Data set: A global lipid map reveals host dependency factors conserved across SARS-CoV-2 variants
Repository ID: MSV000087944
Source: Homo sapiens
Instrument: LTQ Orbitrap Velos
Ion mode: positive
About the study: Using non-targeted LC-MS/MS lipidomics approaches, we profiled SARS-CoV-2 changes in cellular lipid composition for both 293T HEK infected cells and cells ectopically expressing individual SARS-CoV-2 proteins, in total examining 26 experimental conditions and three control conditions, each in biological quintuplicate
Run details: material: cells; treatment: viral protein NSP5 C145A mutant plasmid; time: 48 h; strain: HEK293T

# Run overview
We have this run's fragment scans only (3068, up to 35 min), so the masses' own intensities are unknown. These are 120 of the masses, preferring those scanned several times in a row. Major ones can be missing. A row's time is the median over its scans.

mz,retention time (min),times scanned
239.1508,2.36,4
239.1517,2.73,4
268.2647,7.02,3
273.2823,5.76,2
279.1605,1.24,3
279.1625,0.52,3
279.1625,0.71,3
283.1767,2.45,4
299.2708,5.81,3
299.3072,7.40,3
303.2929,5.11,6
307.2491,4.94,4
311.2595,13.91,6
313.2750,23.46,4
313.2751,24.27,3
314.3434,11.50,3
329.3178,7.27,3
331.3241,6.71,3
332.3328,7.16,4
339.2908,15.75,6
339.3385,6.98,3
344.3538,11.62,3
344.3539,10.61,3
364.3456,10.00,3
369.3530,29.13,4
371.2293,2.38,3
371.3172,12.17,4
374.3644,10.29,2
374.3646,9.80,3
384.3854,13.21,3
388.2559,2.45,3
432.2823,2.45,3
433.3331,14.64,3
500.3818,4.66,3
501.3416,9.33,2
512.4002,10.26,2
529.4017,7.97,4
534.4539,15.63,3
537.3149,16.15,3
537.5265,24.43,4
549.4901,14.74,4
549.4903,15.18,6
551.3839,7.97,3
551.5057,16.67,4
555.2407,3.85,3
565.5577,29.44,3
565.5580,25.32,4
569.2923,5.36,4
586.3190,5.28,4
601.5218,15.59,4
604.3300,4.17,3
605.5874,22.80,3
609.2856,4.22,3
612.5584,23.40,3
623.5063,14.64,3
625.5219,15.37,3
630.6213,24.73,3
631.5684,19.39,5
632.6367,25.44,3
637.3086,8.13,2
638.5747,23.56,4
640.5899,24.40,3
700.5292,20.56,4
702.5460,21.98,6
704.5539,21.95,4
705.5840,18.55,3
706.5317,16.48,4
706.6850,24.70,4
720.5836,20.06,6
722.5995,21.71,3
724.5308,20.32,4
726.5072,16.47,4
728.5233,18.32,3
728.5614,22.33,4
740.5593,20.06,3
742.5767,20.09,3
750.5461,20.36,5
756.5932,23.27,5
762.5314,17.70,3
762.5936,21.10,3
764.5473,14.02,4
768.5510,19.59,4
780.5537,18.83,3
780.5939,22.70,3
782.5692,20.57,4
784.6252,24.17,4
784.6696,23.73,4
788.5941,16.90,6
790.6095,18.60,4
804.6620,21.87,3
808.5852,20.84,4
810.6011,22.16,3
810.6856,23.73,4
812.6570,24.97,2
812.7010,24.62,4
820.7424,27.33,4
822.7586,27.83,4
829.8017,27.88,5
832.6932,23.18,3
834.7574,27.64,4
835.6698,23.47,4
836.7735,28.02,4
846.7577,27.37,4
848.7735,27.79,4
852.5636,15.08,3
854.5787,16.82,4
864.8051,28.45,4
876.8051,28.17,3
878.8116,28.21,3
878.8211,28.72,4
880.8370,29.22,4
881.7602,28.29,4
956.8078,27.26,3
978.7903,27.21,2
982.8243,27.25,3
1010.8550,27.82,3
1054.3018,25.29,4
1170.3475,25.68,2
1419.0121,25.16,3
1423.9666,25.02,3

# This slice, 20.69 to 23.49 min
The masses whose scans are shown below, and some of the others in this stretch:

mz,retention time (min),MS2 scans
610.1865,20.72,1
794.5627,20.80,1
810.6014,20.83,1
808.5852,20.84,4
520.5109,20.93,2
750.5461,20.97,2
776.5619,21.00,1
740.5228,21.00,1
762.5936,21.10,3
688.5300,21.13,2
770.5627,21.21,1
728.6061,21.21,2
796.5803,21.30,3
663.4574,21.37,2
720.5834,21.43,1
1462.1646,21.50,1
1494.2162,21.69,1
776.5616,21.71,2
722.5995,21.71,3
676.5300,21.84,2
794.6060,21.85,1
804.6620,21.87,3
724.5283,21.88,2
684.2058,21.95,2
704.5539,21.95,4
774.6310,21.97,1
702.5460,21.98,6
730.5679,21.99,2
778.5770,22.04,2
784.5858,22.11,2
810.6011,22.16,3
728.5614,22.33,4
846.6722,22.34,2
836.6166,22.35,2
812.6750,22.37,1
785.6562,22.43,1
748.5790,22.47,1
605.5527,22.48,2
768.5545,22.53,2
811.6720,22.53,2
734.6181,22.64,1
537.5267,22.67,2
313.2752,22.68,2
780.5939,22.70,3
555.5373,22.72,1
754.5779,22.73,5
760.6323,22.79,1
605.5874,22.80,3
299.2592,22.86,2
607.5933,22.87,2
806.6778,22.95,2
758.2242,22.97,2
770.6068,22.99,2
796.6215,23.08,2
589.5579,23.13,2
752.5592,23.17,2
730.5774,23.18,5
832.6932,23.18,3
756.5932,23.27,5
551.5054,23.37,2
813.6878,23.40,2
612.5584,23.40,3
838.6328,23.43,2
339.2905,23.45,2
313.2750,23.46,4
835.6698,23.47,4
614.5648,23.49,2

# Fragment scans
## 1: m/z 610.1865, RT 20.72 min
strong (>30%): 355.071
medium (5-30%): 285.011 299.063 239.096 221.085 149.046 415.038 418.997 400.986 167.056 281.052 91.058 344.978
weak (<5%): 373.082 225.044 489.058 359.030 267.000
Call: Reads as siloxane background ion. Estimated probability 0.95.

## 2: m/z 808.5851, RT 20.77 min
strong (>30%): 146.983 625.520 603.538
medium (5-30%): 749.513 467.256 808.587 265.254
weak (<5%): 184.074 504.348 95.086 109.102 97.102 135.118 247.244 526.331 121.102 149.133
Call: Ion formula probably C44H84NNaO8P+. Estimated probability 0.75. Likely class: Glycerophospholipids. A better scan would help confirm this.
Peak formulas, by exact mass: m/z 146.983 C2H5NaO4P+ | m/z 265.254 C18H33O+ | m/z 467.256 C23H41NaO6P+ | m/z 603.538 C39H71O4+ | m/z 749.513 C41H75NaO8P+ (loss of C3H9N) | m/z 808.587 precursor

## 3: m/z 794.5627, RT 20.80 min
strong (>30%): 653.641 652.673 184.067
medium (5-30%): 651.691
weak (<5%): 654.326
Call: Ion formula probably C45H79NO8P+. What was isolated is the M+2 isotope of that ion.

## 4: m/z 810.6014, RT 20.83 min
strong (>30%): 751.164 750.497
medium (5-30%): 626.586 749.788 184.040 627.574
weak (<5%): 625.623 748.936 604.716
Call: Ion formula probably C46H85NO8P+. A better scan would help confirm this. Much of the strong signal is not assigned to this ion.

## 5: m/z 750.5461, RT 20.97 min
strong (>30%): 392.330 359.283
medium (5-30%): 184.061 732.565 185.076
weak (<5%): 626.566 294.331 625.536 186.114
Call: A weak lead: PE 38:4, C43H78NO8P, [M+H-H2O]+. A better scan would help confirm this. Estimated probability 0.69.
Peak formulas, by exact mass: m/z 184.061 C8H10NO4+ | m/z 359.283 C23H37NO2+• | m/z 392.330 C21H47NO3P+

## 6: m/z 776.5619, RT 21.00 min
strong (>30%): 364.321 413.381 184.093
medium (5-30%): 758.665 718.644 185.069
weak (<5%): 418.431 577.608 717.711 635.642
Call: Ion formula probably C45H79NO7P+.

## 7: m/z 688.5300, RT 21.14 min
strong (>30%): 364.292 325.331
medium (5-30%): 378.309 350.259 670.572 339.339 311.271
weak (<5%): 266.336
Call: The ion is C38H75NO7P+. A better scan would help confirm this.

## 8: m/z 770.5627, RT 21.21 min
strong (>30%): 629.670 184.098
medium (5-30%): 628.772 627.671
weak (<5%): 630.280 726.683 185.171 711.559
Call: Ion formula probably C43H79NO8P+. What was isolated is the M+2 isotope of that ion.

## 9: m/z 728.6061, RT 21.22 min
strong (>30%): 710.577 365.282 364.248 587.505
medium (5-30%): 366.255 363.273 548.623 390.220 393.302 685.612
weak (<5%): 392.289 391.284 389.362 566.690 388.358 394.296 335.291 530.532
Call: Ion formula probably C42H82NO8+. A better scan would help confirm this.

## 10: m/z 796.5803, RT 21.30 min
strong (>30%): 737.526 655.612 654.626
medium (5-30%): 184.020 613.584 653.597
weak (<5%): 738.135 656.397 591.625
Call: Ion formula probably C45H81NO8P+. What was isolated is the M+2 isotope of that ion.

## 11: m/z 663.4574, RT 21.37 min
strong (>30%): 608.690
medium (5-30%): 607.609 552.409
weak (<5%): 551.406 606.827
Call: The ion is C42H64O4P+. A better scan would help confirm this. Much of the strong signal is not assigned to this ion.

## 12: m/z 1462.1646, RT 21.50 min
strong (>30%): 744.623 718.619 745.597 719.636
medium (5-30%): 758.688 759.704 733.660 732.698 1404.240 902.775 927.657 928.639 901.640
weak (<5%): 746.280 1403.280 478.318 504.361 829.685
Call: Ion formula probably C80H164N2NaO14P2+. Another ion of the same compound would help confirm this. Much of the strong signal is not assigned to this ion.

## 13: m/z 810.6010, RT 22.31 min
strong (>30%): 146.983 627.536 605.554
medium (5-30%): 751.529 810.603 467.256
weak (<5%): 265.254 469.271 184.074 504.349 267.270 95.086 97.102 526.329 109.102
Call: Ion formula probably C44H86NNaO8P+. A better scan would help confirm this. Estimated probability 0.89.
Peak formulas, by exact mass: m/z 146.983 C2H5NaO4P+ | m/z 467.256 C23H41NaO6P+ | m/z 605.554 C39H73O4+ | m/z 751.529 C41H77NaO8P+ (loss of C3H9N) | m/z 810.603 precursor

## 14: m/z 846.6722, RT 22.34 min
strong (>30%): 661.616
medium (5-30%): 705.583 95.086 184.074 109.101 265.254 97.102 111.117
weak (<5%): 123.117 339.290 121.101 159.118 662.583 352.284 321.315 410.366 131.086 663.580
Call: Small ions: 111.117 C8H15+, 109.101 C8H13+, 97.102 C7H13+, 95.086 C7H11+.

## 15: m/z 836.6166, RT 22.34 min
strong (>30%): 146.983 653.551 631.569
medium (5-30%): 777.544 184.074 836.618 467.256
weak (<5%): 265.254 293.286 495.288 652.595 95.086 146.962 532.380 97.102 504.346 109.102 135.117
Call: C46H88NNaO8P+; most likely C46H88NO8P as [M+Na]+. No structure assigned. Estimated probability 0.82. Likely class: Glycerophospholipids. A better scan would help confirm this.
Peak formulas, by exact mass: m/z 146.983 C2H5NaO4P+ | m/z 467.256 C23H41NaO6P+ | m/z 631.569 C41H75O4+ | m/z 777.544 C43H79NaO8P+ (loss of C3H9N) | m/z 836.618 precursor

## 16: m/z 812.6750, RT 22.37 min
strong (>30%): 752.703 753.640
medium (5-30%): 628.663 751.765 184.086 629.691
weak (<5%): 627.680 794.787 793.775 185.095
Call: Ion formula probably C47H92N2O6P+. What was isolated is the M+1 isotope of that ion.

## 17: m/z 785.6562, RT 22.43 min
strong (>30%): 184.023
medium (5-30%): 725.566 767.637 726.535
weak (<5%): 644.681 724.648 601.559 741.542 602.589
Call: Ion formula probably C45H90N2O6P+. A better scan would help confirm this.

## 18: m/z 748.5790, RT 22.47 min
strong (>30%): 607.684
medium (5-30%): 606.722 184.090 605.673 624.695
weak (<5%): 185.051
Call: Ion formula probably C41H81NO8P+. What was isolated is the M+2 isotope of that ion.

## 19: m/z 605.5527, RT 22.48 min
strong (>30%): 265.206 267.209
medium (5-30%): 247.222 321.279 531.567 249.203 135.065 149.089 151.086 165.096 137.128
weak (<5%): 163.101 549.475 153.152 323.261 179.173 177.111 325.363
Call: The ion is C39H73O4+. A better scan would help confirm this. Much of the strong signal is not assigned to this ion.

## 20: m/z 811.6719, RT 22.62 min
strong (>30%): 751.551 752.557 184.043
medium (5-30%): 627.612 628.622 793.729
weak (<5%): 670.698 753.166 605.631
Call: Ion formula probably C47H92N2O6P+. A better scan would help confirm this. Much of the strong signal is not assigned to this ion.

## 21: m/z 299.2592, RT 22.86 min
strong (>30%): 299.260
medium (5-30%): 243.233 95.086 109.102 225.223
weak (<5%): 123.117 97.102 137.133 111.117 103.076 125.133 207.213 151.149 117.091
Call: The ion is C18H35O3+. Estimated probability 0.99. Likely class: Glycerolipids.
Peak formulas, by exact mass: m/z 95.086 C7H11+ | m/z 97.102 C7H13+ | m/z 103.076 C5H11O2+ | m/z 109.102 C8H13+ | m/z 111.117 C8H15+ | m/z 117.091 C6H13O2+ | m/z 123.117 C9H15+ | m/z 125.133 C9H17+ | m/z 137.133 C10H17+ | m/z 151.149 C11H19+ | m/z 207.213 C15H27+ (loss of C3H8O3) | m/z 225.223 C15H29O+ (loss of C3H6O2) | m/z 243.233 C15H31O2+ (loss of C3H4O) | m/z 299.260 precursor

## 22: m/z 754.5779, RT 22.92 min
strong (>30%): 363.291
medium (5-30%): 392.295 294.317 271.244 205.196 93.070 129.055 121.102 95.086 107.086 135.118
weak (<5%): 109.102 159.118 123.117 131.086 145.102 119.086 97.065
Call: The ion is C43H81NO7P+. Estimated probability 1.00. Likely class: Glycerophospholipids.
Peak formulas, by exact mass: m/z 93.070 C7H9+ | m/z 95.086 C7H11+ | m/z 107.086 C8H11+ | m/z 109.102 C8H13+ | m/z 121.102 C9H13+ | m/z 129.055 C6H9O3+ | m/z 135.118 C10H15+ | m/z 159.118 C12H15+ | m/z 205.196 C15H25+ | m/z 271.244 C20H31+ | m/z 294.317 C20H40N+ | m/z 363.291 C23H39O3+ | m/z 392.295 C20H43NO4P+

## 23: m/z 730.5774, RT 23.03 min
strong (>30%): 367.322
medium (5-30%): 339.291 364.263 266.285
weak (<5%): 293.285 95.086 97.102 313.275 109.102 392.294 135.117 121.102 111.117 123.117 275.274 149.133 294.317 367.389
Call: The ion is C41H81NO7P+. Estimated probability 0.99. Likely class: Glycerophospholipids.
Peak formulas, by exact mass: m/z 266.285 C18H36N+ | m/z 339.291 C21H39O3+ | m/z 364.263 C18H39NO4P+ | m/z 367.322 C23H43O3+

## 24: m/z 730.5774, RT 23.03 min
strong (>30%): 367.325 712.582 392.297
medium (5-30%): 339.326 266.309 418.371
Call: The ion is C41H81NO7P+. Estimated probability 0.97. Likely class: Glycerophospholipids.
Peak formulas, by exact mass: m/z 367.325 C26H41N+• | m/z 392.297 C27H38NO+ | m/z 418.371 C27H48NO2+

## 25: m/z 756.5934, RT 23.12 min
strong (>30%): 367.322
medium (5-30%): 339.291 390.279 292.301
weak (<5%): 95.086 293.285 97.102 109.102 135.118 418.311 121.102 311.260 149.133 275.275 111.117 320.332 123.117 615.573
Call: The ion is C43H83NO7P+. Estimated probability 0.99. Likely class: Glycerophospholipids.
Peak formulas, by exact mass: m/z 292.301 C20H38N+ | m/z 339.291 C21H39O3+ | m/z 367.322 C23H43O3+ | m/z 390.279 C20H41NO4P+

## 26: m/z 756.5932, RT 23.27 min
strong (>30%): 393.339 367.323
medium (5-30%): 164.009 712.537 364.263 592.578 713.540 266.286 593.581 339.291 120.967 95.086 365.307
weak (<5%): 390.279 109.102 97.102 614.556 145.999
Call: The ion is C43H83NO7P+. Estimated probability 0.98. Likely class: Glycerophospholipids.
Peak formulas, by exact mass: m/z 95.086 C7H11+ | m/z 109.102 C8H13+ | m/z 266.286 C18H36N+ | m/z 339.291 C21H39O3+ | m/z 364.263 C18H39NO4P+ | m/z 365.307 C23H41O3+ | m/z 367.323 C23H43O3+ | m/z 390.279 C20H41NO4P+ | m/z 393.339 C25H45O3+ | m/z 713.540 C40H76NO7P+•

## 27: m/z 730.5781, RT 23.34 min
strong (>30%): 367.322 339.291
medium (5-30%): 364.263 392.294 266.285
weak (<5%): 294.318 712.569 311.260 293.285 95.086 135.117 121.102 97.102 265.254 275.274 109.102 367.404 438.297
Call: The ion is C41H81NO7P+. Estimated probability 0.99. Likely class: Glycerophospholipids.
Peak formulas, by exact mass: m/z 266.285 C18H36N+ | m/z 339.291 C21H39O3+ | m/z 364.263 C18H39NO4P+ | m/z 367.322 C23H43O3+ | m/z 392.294 C20H43NO4P+

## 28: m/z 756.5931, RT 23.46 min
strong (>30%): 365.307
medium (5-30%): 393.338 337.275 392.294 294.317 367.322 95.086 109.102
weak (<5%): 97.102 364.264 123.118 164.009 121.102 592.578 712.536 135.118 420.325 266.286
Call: The ion is C43H83NO7P+. Estimated probability 1.00. Likely class: Glycerophospholipids.
Peak formulas, by exact mass: m/z 95.086 C7H11+ | m/z 97.102 C7H13+ | m/z 109.102 C8H13+ | m/z 294.317 C20H40N+ | m/z 337.275 C21H37O3+ | m/z 364.264 C18H39NO4P+ | m/z 365.307 C23H41O3+ | m/z 367.322 C23H43O3+ | m/z 392.294 C20H43NO4P+ | m/z 393.338 C25H45O3+

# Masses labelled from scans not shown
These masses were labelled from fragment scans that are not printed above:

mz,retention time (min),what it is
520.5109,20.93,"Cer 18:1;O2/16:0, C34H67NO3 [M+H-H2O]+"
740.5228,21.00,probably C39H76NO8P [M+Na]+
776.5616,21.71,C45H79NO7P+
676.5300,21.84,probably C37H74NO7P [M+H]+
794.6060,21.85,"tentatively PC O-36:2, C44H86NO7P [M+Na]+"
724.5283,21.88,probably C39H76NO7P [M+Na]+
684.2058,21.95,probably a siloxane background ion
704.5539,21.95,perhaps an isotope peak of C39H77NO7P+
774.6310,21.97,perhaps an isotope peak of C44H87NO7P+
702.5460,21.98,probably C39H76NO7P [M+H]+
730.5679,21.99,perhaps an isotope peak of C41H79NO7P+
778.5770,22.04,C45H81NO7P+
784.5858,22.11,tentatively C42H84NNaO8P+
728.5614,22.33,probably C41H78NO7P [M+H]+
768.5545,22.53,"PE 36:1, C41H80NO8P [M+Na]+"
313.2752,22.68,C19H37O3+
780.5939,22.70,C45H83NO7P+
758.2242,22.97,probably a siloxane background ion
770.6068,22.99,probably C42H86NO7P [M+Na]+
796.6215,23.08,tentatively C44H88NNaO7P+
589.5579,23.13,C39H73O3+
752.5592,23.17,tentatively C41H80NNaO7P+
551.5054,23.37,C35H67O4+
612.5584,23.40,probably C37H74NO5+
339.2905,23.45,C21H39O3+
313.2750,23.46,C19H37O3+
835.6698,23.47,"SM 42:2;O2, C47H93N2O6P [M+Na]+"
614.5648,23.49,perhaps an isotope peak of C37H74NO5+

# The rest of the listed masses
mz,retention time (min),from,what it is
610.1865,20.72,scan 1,probably a siloxane background ion
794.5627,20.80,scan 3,perhaps an isotope peak of C45H79NO8P+
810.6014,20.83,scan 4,tentatively C46H85NO8P+ (the spectrum may be mixed)
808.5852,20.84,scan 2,tentatively C44H84NNaO8P+
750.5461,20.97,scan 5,"tentatively PE 38:4, C43H78NO8P [M+H-H2O]+"
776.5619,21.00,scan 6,tentatively C45H79NO7P+
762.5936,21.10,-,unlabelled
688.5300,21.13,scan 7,probably C38H75NO7P+
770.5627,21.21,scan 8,perhaps an isotope peak of C43H79NO8P+
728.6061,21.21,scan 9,tentatively C42H82NO8+
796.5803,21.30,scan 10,perhaps an isotope peak of C45H81NO8P+
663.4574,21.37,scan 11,probably C42H64O4P+ (the spectrum may be mixed)
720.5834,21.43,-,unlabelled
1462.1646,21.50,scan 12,tentatively C80H164N2NaO14P2+ (the spectrum may be mixed)
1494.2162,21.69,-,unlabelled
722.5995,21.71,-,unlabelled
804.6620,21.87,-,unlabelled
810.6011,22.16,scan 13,tentatively C44H86NNaO8P+
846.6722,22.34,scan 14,unlabelled
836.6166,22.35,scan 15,probably C46H88NO8P [M+Na]+
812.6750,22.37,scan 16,perhaps an isotope peak of C47H92N2O6P+
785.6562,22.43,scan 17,tentatively C45H90N2O6P+
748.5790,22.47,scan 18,perhaps an isotope peak of C41H81NO8P+
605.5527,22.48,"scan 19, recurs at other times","probably C39H73O4+ (the spectrum may be mixed) (perhaps background, or a peak's tail)"
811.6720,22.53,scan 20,tentatively C47H92N2O6P+ (the spectrum may be mixed)
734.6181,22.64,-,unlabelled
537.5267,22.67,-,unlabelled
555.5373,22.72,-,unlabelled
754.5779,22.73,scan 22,C43H81NO7P+
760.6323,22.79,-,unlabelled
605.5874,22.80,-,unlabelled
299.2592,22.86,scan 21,C18H35O3+
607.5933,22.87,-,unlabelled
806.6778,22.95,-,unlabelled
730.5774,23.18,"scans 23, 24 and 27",C41H81NO7P+
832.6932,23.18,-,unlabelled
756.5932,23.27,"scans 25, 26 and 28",C43H83NO7P+
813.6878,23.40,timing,probably [M+H]+ of the molecule that gives 835.6698 (SM 42:2;O2)
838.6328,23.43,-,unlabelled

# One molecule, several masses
- At 23.47 min, 2 masses probably come from one molecule, SM 42:2;O2 (C47H93N2O6P): 835.6698 [M+Na]+ and 813.6878 [M+H]+.